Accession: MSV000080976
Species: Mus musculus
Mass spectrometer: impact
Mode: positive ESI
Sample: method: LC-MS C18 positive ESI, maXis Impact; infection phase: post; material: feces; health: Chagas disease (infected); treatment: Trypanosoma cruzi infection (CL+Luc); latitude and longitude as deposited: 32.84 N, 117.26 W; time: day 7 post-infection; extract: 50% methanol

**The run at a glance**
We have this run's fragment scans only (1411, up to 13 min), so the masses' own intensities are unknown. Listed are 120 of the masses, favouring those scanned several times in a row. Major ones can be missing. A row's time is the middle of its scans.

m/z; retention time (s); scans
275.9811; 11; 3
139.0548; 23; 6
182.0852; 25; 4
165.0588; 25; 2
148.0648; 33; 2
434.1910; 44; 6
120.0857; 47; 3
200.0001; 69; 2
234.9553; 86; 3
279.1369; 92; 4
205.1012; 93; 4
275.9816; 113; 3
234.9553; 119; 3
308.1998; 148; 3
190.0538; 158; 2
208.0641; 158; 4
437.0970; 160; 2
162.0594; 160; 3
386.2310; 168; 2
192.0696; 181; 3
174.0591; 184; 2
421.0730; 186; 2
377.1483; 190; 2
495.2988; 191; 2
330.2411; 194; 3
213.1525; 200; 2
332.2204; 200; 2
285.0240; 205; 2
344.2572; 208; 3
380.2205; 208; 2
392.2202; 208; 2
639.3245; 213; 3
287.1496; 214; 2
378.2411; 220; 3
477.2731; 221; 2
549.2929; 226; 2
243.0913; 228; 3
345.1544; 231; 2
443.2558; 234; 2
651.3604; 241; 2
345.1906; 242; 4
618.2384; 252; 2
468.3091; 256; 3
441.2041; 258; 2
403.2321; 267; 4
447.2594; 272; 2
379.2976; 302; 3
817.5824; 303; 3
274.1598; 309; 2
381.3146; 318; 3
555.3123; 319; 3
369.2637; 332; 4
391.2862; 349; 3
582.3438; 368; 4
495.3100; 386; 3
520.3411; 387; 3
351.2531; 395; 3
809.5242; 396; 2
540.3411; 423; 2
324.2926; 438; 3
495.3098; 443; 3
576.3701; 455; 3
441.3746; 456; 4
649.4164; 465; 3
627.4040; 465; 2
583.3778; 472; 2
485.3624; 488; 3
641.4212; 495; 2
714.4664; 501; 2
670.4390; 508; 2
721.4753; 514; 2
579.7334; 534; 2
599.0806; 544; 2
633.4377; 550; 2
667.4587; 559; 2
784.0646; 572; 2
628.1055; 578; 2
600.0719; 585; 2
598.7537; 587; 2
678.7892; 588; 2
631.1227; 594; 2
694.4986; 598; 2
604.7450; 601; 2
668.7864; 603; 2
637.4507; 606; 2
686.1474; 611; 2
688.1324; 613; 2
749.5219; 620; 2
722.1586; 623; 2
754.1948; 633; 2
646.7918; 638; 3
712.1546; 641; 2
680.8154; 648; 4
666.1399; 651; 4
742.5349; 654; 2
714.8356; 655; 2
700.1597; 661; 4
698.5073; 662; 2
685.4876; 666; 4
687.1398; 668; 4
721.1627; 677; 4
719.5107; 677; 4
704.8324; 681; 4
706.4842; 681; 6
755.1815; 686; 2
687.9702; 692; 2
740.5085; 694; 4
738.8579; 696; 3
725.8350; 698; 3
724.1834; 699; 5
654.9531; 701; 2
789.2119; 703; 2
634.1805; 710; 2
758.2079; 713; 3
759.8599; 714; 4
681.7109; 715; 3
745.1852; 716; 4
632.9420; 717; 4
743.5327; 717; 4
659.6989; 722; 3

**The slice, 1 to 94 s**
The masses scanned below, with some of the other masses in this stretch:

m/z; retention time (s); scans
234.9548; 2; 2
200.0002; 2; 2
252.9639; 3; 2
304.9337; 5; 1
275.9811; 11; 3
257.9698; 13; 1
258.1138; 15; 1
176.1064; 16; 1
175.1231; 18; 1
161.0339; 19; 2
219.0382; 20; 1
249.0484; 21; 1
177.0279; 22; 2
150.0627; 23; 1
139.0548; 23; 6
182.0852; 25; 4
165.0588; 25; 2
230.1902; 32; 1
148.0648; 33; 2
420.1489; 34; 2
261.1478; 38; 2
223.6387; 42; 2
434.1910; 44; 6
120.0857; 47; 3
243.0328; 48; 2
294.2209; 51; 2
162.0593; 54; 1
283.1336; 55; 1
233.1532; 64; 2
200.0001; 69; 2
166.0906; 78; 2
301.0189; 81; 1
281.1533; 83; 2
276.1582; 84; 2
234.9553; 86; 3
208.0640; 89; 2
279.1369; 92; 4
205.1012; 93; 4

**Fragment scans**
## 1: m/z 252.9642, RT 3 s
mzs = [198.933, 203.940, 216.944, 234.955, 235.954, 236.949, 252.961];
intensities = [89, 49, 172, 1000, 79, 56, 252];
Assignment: Likely inorganic or metal-containing ion.

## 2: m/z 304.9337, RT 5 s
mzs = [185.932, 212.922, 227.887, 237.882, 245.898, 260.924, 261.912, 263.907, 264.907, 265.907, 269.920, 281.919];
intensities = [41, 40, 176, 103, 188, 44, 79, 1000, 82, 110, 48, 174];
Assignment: Likely inorganic or metal-containing ion.

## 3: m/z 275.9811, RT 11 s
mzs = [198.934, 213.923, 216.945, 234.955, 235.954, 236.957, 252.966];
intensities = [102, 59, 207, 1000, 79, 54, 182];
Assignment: Likely inorganic or metal-containing ion.

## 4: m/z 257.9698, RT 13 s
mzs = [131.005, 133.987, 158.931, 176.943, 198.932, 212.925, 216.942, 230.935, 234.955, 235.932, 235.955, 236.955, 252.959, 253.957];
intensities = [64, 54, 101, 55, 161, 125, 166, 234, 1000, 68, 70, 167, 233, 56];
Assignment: Likely inorganic or metal-containing ion.

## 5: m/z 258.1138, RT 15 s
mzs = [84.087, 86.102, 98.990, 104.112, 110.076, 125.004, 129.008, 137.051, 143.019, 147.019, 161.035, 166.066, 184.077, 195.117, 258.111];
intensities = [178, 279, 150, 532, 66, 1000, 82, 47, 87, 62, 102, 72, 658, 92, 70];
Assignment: Ion formula probably C8H21NO6P+. A better scan would help confirm this. Much of the strong signal is not assigned to this ion.

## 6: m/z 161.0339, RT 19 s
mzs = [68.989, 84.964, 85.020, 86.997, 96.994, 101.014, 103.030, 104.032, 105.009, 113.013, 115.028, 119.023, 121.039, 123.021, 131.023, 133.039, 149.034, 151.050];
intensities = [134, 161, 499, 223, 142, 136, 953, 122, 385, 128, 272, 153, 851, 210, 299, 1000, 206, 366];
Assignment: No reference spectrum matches. Formula candidates: C8H5N2O2+ 0.77. The first would be C8H4N2O2 as [M+H]+. If C8H5N2O2+: assigned ions: 133.039 C7H5N2O+, 123.021 C5H3N2O2+. Losses from the precursor: CO to 133.039, CH2O to 131.023, C2H2O to 119.023, CH2O2 to 115.028.

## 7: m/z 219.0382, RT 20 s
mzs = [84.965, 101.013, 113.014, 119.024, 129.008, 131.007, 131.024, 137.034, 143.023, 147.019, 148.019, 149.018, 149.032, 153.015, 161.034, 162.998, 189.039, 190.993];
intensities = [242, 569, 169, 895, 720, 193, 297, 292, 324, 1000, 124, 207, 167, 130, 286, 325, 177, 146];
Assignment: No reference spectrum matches. No formula scored well.

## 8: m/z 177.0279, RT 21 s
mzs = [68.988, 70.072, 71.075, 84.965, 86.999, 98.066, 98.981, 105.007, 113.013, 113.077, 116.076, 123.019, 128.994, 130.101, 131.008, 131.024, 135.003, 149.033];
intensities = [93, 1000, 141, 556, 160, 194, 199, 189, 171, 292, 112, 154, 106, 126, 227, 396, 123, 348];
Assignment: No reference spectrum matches. No formula scored well. Losses from the precursor: CO to 149.033, C6H6 to 98.981.

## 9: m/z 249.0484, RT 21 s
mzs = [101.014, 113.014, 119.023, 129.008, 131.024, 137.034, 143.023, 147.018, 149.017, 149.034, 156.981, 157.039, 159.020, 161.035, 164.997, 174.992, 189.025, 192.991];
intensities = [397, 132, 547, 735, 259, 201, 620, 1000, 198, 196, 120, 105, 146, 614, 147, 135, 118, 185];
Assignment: Likely calcium adduct ion: CaC11H14N2Cl+.

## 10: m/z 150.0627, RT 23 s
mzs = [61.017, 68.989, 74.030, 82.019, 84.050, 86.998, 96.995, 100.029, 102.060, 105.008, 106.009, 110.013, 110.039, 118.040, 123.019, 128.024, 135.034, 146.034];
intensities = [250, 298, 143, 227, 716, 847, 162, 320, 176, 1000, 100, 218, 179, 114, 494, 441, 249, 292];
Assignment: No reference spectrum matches. No formula scored well. Losses from the precursor: CH4S to 102.060.

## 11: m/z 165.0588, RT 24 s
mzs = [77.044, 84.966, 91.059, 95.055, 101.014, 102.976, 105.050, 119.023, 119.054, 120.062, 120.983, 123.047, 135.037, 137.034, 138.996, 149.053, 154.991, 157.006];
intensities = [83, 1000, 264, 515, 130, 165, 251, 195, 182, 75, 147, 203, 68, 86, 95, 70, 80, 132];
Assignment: Likely inorganic or metal-containing ion. A better scan would help confirm this.

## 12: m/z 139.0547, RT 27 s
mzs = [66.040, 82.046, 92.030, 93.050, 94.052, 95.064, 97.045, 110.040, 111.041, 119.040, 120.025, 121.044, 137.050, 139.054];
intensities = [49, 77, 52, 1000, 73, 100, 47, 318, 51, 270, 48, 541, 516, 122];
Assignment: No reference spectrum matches. No formula scored well. Losses from the precursor: H2O to 121.044, CO2 to 95.064, CH2O2 to 93.050.

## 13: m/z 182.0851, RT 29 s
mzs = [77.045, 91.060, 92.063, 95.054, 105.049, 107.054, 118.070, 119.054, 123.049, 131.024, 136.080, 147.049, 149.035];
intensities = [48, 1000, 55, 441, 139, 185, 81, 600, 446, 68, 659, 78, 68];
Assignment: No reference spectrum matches. Formula candidates: C6H16NO3S+ 0.84. The first would be C6H15NO3S as [M+H]+. If C6H16NO3S+: assigned product ions: 147.049 C6H11O2S+, 136.080 C5H14NOS+, 123.049 C4H11O2S+, 119.054 C5H11OS+, 118.070 C5H12NS+, 107.054 C4H11OS+, 91.060 C4H11S+. Losses from the precursor: CH2O2 to 136.080.

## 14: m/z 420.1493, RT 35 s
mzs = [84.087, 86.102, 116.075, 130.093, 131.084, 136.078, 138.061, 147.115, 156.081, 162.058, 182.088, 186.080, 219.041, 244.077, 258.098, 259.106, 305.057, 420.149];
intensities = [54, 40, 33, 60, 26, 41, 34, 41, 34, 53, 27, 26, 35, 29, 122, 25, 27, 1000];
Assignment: Ion formula probably C15H27NNaO11+. A better scan would help confirm this.

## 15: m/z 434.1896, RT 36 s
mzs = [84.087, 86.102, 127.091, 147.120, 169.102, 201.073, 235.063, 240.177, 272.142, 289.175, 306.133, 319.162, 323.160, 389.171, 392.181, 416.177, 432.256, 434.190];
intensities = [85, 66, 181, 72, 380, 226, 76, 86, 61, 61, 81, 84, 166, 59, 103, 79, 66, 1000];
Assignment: C17H32N5O4S2+; most likely C17H31N5O4S2 as [M+H]+. No structure assigned. A better scan would help confirm this.
Annotated peaks:
147.120 C8H19S+
169.102 C13H13+
201.073 C13H13S+
306.133 C12H24N3O2S2+ (loss of C5H8N2O2)
323.160 C12H27N4O2S2+ (loss of C5H5NO2)
389.171 C16H29N4O3S2+ (loss of CH3NO)
392.181 C15H30N5O3S2+ (loss of C2H2O)
434.190 C17H32N5O4S2+ (precursor)

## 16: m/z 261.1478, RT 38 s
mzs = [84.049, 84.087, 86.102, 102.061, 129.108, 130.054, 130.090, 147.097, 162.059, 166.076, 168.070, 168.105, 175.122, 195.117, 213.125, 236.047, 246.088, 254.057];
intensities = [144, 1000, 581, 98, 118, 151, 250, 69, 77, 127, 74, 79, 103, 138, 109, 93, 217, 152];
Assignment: Ion formula probably C11H21N2O5+. A better scan would help confirm this. Much of the strong signal is not assigned to this ion.

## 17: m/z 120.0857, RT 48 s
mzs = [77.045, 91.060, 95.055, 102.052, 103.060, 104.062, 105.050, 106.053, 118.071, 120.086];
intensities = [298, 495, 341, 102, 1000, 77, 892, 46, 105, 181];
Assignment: Ion formula probably C5H14NS+. The call may need more than this one scan.

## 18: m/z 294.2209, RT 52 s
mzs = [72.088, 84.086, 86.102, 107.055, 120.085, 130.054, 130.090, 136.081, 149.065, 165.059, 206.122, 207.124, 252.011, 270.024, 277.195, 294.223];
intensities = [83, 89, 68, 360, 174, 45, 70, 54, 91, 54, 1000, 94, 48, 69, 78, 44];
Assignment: Ion formula probably C16H28N3O2+. Much of the strong signal is not assigned to this ion.

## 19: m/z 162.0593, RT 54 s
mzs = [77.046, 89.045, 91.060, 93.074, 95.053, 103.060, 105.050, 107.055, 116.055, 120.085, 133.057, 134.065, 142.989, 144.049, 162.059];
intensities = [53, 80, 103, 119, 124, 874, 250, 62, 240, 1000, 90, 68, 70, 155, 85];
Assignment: Ion formula probably C6H12NO2S+. A better scan would help confirm this. Much of the strong signal is not assigned to this ion.

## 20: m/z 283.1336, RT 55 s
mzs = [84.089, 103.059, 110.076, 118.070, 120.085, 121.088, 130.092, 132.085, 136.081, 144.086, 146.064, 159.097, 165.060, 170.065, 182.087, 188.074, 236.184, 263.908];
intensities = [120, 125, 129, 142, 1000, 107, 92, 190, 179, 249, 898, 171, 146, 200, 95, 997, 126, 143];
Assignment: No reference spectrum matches. Formula candidates: C10H23N2O5S+ 0.11.

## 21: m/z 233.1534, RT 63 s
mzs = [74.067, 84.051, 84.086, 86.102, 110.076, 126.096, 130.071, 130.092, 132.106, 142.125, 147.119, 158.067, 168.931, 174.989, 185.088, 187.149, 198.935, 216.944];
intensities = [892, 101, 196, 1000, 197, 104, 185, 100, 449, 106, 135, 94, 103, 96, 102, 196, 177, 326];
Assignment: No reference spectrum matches. No formula scored well. Losses from the precursor: CH2O2 to 187.149. By mass alone: 142.125 C8H16NO+.

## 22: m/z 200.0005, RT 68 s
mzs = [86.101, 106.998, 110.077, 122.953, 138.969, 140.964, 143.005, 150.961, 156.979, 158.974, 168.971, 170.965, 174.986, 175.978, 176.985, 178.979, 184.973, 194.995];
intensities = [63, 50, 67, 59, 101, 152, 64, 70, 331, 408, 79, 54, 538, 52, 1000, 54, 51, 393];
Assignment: Likely inorganic or metal-containing ion.

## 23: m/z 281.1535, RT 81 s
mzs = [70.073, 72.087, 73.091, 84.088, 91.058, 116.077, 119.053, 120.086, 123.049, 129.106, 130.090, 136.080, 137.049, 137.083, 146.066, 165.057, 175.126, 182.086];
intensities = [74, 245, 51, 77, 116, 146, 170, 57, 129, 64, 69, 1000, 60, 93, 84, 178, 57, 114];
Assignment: C14H21N2O4+; most likely C14H20N2O4 as [M+H]+. No structure assigned. Much of the strong signal is not assigned to this ion.

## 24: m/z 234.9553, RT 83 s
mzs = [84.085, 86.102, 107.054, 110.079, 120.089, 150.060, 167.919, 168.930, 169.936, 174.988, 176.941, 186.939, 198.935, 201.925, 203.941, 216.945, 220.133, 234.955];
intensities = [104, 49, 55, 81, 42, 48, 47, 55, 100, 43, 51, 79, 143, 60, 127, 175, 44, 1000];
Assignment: Likely inorganic or metal-containing ion.

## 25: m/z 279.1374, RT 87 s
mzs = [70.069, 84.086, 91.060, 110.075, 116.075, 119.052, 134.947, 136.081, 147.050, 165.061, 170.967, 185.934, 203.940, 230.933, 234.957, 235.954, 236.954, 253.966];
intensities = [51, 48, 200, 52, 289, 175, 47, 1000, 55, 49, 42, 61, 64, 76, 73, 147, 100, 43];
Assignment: Ion formula probably C14H19N2O4+. A better scan would help confirm this. Much of the strong signal is not assigned to this ion.

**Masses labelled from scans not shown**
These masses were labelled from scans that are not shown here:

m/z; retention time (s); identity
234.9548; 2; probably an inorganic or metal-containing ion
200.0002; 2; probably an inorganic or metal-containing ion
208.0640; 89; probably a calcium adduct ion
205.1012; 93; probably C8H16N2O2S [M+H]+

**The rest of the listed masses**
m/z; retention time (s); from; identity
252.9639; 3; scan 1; probably an inorganic or metal-containing ion
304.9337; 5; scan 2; probably an inorganic or metal-containing ion
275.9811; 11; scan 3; probably an inorganic or metal-containing ion
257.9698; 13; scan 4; probably an inorganic or metal-containing ion
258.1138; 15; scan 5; tentatively C8H21NO6P+ (the spectrum may be mixed)
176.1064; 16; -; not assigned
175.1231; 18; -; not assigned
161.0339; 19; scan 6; not assigned
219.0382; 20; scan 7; not assigned
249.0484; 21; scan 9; probably a calcium adduct ion
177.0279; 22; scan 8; not assigned
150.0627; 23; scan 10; not assigned
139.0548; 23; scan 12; not assigned
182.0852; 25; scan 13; not assigned
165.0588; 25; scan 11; probably an inorganic or metal-containing ion
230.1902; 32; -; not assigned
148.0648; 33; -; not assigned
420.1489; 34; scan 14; tentatively C15H27NNaO11+
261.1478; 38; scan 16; tentatively C11H21N2O5+ (the spectrum may be mixed)
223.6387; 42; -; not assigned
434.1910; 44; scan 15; probably C17H31N5O4S2 [M+H]+
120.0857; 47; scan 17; tentatively C5H14NS+
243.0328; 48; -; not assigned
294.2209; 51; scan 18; tentatively C16H28N3O2+ (the spectrum may be mixed)
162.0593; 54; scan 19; tentatively C6H12NO2S+ (the spectrum may be mixed)
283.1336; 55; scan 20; not assigned
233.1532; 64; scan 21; not assigned
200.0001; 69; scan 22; probably an inorganic or metal-containing ion
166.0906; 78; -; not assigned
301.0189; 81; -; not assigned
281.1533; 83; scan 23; probably C14H20N2O4 [M+H]+ (the spectrum may be mixed)
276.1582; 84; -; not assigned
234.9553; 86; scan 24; probably an inorganic or metal-containing ion
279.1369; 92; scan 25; tentatively C14H19N2O4+ (the spectrum may be mixed)